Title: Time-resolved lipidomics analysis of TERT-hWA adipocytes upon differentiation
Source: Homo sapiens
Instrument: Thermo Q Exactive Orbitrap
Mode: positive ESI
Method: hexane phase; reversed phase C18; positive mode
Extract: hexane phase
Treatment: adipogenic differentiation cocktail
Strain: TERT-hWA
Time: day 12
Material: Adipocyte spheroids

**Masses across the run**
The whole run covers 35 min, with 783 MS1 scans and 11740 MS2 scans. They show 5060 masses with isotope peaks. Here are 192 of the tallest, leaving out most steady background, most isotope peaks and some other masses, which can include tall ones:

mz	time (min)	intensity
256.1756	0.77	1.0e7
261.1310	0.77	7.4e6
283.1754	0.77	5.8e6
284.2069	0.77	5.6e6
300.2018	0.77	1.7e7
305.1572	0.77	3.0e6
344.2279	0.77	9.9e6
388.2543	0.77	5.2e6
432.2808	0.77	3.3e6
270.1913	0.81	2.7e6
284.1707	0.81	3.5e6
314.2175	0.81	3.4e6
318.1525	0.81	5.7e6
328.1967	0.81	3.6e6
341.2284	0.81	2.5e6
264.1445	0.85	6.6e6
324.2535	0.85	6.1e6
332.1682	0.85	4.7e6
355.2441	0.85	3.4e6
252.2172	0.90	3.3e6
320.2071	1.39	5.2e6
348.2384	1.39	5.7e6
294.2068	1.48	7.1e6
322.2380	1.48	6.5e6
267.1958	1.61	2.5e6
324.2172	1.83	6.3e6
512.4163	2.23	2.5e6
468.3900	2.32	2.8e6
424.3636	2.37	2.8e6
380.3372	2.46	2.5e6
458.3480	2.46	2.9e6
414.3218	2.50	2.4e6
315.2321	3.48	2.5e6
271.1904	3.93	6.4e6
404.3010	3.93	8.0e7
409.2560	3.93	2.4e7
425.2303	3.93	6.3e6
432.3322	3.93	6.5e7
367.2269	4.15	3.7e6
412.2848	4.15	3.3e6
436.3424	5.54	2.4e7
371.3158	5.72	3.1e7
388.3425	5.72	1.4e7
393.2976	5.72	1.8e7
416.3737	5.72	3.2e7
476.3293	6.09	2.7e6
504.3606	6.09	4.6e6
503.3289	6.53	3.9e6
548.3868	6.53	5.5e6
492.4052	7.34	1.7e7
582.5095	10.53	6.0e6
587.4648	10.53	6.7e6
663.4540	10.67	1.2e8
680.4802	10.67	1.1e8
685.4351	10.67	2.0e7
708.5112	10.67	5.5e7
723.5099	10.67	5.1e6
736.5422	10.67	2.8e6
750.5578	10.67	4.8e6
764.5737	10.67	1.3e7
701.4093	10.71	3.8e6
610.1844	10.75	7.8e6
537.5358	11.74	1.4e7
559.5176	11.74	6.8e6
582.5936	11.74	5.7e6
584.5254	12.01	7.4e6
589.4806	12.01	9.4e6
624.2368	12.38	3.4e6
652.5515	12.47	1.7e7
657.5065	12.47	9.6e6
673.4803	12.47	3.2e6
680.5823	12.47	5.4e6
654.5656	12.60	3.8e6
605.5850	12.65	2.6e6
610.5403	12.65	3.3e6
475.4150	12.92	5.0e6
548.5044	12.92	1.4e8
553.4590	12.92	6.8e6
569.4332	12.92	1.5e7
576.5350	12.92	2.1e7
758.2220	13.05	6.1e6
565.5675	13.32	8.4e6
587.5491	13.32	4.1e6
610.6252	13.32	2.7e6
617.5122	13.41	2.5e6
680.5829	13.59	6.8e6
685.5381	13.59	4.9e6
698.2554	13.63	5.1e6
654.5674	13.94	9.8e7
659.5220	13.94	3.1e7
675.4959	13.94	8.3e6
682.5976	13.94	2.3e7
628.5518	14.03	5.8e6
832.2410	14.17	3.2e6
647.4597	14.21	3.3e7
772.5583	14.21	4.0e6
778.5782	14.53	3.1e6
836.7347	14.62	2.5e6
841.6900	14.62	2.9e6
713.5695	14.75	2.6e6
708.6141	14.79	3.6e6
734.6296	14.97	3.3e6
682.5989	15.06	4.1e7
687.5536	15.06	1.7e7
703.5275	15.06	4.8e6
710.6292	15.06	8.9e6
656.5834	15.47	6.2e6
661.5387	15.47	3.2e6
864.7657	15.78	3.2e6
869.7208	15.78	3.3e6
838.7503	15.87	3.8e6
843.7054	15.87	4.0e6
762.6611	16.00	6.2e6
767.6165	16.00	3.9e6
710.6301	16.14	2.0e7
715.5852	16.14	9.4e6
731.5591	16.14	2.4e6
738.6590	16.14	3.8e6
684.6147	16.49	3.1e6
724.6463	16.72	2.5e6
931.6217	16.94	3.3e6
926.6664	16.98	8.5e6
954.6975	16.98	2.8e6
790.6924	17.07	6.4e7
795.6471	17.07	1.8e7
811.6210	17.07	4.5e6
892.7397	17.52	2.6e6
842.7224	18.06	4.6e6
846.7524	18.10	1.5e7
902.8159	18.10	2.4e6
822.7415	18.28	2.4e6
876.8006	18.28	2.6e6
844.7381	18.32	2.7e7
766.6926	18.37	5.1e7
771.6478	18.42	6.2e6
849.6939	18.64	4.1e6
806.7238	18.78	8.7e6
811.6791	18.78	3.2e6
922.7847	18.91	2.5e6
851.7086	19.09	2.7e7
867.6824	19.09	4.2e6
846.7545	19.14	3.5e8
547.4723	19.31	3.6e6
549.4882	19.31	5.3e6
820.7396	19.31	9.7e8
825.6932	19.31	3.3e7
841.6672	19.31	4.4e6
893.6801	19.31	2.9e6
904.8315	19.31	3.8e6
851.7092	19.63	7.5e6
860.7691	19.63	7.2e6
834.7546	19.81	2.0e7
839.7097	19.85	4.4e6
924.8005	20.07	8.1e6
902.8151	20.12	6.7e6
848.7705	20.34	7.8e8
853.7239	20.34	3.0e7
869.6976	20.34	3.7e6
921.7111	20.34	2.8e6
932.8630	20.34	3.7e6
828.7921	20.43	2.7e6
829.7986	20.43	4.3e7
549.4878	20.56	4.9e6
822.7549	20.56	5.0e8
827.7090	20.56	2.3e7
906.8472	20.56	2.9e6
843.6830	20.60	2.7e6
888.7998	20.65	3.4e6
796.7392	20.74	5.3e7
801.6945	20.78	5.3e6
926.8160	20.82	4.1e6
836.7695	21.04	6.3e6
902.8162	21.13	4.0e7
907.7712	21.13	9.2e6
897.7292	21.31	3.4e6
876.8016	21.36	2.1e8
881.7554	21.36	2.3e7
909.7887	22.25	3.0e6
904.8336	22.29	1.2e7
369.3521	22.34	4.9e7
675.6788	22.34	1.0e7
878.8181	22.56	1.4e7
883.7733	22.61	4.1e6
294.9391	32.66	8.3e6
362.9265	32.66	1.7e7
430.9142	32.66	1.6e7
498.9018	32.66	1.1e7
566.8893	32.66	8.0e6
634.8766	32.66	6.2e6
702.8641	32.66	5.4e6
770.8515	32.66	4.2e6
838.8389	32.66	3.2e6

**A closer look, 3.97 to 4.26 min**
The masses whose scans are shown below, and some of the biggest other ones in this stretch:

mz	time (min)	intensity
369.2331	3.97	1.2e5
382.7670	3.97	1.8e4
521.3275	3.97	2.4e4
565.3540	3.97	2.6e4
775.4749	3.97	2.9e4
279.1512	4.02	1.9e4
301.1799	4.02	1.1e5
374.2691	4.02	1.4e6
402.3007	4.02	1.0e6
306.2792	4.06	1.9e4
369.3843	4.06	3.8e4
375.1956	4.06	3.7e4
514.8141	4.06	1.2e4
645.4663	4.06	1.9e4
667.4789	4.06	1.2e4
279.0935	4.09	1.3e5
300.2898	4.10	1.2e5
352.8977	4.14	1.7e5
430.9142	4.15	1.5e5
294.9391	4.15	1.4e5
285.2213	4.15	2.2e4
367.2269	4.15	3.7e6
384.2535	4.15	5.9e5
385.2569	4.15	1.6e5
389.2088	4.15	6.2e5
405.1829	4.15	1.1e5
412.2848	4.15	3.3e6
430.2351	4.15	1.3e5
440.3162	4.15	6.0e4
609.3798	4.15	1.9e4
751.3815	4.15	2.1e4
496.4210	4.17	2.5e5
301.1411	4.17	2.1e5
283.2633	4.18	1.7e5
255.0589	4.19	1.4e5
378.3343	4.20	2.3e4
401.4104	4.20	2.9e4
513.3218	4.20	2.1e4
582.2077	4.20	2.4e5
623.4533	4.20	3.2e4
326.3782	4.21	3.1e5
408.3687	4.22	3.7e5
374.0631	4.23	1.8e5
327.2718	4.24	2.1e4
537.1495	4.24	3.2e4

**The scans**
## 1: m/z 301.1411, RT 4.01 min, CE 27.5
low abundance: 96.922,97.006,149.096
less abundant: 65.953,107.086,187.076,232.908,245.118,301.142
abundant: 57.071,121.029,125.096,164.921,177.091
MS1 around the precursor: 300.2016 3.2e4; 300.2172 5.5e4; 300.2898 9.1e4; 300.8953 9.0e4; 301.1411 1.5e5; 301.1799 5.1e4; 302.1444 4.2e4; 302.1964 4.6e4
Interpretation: C16H22NaO4+; most likely C16H22O4 as [M+Na]+. No structure assigned. This ion alone may not settle the call.
Peak formulas, by exact mass: 301.142 = precursor; 245.118 = C15H17O3+; 187.076 = C12H11O2+; 177.091 = C11H13O2+; 149.096 = C10H13O+; 125.096 = C8H13O+; 121.029 = C7H5O2+; 107.086 = C8H11+; 57.071 = C4H9+

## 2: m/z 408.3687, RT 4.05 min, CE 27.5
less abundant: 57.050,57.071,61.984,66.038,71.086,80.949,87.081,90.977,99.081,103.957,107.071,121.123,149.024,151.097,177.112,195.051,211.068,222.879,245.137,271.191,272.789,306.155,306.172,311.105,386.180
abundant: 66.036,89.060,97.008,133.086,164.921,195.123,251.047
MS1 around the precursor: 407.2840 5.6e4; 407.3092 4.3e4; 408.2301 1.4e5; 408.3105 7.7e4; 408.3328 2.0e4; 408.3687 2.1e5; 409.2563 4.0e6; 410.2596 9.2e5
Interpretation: Best ion formula, uncertain: C22H50NO5+. The spectrum may be mixed.
Chance of each structure for C22H46O5 [M+NH4]+: 2-[2-[2-(2-tetradecoxyethoxy)ethoxy]ethoxy]ethanol, CCCCCCCCCCCCCCOCCOCCOCCOCCO, p=0.39; CCCCCCCCCCCCC(C)OCCOCCOCCOCCO (in silico), p=0.03; something else, p=0.58
Peak formulas, by exact mass: 195.123 = C8H19O5+; 151.097 = C6H15O4+; 107.071 = C4H11O3+; 99.081 = C6H11O+; 87.081 = C5H11O+; 71.086 = C5H11+; 57.071 = C4H9+

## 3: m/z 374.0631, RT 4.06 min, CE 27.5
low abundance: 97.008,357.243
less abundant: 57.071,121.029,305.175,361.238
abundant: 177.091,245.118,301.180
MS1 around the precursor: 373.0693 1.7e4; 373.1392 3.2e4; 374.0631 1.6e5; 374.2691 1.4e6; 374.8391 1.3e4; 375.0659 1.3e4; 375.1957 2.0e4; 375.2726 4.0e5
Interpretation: Reads as inorganic or metal-containing ion. A better scan would help confirm this. The spectrum may be mixed.

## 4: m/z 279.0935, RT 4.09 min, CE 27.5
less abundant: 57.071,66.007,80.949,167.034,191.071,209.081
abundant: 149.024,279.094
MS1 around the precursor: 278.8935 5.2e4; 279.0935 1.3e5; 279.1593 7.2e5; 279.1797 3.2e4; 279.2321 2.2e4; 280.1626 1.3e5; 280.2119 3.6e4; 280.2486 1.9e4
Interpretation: Best ion formula, uncertain: C18H16OP+. This spectrum alone may not be enough to confirm it. Some main peaks are unassigned, so the spectrum may be mixed. The spectrum may be mixed.

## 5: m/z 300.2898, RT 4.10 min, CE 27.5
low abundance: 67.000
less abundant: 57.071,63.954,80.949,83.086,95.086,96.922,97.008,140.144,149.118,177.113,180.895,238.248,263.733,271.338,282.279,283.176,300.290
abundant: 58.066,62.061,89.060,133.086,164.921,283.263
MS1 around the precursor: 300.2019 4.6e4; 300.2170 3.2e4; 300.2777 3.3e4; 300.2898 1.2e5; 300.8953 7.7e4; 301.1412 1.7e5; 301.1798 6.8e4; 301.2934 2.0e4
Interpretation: Best ion formula, uncertain: C18H38NO2+. The spectrum may be mixed.
Peak formulas, by exact mass: 300.290 = precursor; 283.263 = C18H35O2+; 140.144 = C9H18N+; 95.086 = C7H11+; 83.086 = C6H11+; 62.061 = C2H8NO+; 58.066 = C3H8N+; 57.071 = C4H9+

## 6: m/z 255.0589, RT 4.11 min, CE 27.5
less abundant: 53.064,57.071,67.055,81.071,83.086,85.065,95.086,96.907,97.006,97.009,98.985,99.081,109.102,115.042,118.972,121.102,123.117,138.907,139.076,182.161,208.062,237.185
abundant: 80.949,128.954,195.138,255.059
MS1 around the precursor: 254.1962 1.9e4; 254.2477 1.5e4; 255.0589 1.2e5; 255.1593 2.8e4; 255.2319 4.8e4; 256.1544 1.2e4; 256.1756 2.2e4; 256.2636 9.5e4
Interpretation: No confident match or formula. The spectrum may be mixed.

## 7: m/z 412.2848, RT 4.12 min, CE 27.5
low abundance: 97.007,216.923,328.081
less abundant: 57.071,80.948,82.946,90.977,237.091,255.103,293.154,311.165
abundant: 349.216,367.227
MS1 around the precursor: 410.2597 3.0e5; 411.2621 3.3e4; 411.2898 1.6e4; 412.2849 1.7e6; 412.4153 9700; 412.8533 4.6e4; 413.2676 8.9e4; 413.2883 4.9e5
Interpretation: Mass differences fit C2H7N to 367.227. Candidate ion formulas, none certain: C26H38NO3+ 0.75. The first would be C26H37NO3 as [M+H]+. If C26H38NO3+: assigned product ions: 367.227 C24H31O3+, 349.216 C24H29O2+, 311.165 C20H23O3+, 255.103 C16H15O3+, 57.071 C4H9+.

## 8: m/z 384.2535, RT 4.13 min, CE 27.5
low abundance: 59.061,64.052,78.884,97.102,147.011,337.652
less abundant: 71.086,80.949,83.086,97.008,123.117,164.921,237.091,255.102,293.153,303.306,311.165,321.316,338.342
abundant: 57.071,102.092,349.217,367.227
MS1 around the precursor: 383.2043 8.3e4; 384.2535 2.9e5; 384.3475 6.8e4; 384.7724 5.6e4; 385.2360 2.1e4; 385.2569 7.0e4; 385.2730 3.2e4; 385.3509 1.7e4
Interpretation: Composition C24H34NO3+; not identified further.
Peak formulas, by exact mass: 367.227 = C24H31O3+; 349.217 = C24H29O2+; 311.165 = C20H23O3+; 255.102 = C16H15O3+; 123.117 = C9H15+; 97.102 = C7H13+; 83.086 = C6H11+; 71.086 = C5H11+; 57.071 = C4H9+

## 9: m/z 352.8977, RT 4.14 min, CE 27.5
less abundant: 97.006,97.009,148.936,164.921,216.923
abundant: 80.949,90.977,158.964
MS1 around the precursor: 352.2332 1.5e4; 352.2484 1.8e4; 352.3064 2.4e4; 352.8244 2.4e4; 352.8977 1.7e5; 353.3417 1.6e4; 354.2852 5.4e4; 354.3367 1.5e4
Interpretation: Reads as inorganic or metal-containing ion.

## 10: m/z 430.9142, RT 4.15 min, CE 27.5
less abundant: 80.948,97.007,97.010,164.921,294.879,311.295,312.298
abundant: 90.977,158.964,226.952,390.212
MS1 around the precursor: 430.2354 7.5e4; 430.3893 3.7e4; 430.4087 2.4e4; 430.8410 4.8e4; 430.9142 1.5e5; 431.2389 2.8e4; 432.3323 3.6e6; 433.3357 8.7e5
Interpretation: Reads as salt cluster ion.

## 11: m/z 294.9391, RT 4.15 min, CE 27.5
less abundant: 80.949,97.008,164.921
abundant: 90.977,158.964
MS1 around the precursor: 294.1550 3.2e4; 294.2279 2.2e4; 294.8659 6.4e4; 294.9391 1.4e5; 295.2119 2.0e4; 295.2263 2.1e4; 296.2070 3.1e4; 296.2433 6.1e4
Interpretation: Reads as salt cluster ion.

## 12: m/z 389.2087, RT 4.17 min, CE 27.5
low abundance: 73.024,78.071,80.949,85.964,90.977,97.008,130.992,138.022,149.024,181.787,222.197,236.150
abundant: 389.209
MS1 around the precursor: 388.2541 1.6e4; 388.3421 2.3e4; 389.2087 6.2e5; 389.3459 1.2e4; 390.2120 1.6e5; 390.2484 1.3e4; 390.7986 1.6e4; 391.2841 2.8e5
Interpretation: Appears at about the same time as scan 8, and together they fit one molecule, C24H30O3, as [M+NH4]+ there and [M+Na]+ here. So this ion is probably C24H30NaO3+.

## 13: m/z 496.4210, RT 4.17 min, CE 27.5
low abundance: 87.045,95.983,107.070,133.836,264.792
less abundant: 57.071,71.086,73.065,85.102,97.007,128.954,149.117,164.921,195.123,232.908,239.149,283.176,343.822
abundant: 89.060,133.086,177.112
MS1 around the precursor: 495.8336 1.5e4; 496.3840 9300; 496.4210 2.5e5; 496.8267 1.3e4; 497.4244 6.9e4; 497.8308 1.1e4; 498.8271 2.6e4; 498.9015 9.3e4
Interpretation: C26H58NO7+; most likely C26H54O7 as [M+NH4]+. No structure assigned.
Peak formulas, by exact mass: 283.176 = C12H27O7+; 239.149 = C10H23O6+; 195.123 = C8H19O5+; 149.117 = C7H17O3+; 107.070 = C4H11O3+; 87.045 = C4H7O2+; 85.102 = C6H13+; 73.065 = C4H9O+; 71.086 = C5H11+; 57.071 = C4H9+

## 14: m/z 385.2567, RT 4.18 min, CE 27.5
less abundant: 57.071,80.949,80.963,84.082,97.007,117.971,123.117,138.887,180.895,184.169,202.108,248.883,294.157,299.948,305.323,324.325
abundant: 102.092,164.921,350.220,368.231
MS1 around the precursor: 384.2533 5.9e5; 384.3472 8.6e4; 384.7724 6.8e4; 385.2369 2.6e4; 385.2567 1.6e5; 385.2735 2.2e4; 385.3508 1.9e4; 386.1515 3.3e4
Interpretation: Composition C24H34NO3+; not identified further. The selected precursor is its M+1 isotope peak. The spectrum may be mixed.

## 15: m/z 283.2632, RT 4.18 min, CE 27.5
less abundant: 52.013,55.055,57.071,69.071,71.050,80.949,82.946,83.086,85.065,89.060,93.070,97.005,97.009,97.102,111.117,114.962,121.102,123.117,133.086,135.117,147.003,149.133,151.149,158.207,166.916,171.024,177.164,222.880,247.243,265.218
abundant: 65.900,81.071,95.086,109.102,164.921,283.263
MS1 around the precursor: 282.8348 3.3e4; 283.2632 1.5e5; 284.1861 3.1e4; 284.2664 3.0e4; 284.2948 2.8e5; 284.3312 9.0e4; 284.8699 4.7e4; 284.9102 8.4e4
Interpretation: Composition C18H35O2+; not identified further. A better scan would help confirm this.

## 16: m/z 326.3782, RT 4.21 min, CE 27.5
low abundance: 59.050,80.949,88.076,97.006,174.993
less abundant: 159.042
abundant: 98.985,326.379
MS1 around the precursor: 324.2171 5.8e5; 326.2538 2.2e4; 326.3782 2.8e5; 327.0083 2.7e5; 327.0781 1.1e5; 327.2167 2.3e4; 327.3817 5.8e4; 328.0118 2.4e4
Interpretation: Best ion formula, uncertain: C22H48N+.

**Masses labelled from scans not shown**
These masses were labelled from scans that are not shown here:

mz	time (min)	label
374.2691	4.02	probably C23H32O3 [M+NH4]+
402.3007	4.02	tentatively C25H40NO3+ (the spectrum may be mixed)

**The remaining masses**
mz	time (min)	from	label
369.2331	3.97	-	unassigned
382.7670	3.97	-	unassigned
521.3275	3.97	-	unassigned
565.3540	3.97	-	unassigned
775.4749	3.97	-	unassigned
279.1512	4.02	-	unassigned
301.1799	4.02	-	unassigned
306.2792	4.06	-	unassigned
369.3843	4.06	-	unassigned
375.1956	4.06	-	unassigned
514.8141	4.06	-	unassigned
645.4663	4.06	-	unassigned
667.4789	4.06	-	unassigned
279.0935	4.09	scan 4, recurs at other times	tentatively C18H16OP+ (the spectrum may be mixed) (perhaps background, or a peak's tail)
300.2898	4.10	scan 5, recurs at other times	tentatively C18H38NO2+ (the spectrum may be mixed) (perhaps background, or a peak's tail)
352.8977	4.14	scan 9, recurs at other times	probably an inorganic or metal-containing ion (perhaps background, or a peak's tail)
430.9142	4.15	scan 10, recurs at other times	probably a salt cluster ion (perhaps background, or a peak's tail)
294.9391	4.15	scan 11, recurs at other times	probably a salt cluster ion (perhaps background, or a peak's tail)
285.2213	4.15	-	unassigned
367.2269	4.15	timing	probably [M+H]+ of the molecule that gives 389.2088 (C24H30O3)
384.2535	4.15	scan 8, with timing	probably [M+NH4]+ of the molecule that gives 389.2088 (C24H30O3)
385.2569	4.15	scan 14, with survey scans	probably an isotope peak of 384.2535
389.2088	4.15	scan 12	probably C24H30NaO3+, which with 367.2269, 384.2535 and 405.1829 fits [M+Na]+ of C24H30O3
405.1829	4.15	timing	probably [M+K]+ of the molecule that gives 389.2088 (C24H30O3)
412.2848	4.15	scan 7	unassigned
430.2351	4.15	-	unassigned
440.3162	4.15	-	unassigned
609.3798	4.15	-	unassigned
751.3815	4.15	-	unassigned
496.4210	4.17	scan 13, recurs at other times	probably C26H54O7 [M+NH4]+ (perhaps background, or a peak's tail)
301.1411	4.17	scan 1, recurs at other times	probably C16H22O4 [M+Na]+ (perhaps background, or a peak's tail)
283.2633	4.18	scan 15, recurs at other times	probably C18H35O2+ (perhaps background, or a peak's tail)
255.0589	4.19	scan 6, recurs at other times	unassigned (perhaps background, or a peak's tail)
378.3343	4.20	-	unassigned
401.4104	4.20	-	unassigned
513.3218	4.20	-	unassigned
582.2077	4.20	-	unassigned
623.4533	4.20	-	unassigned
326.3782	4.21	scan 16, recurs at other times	tentatively C22H48N+ (perhaps background, or a peak's tail)
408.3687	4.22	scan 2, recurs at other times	tentatively C22H50NO5+ (the spectrum may be mixed) (perhaps background, or a peak's tail)
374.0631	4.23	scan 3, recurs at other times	probably an inorganic or metal-containing ion (perhaps background, or a peak's tail)
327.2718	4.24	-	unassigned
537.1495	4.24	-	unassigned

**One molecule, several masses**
- At 4.15 min, 4 masses probably come from one molecule, C24H30O3: 389.2088 [M+Na]+, 367.2269 [M+H]+, 384.2535 [M+NH4]+ and 405.1829 [M+K]+.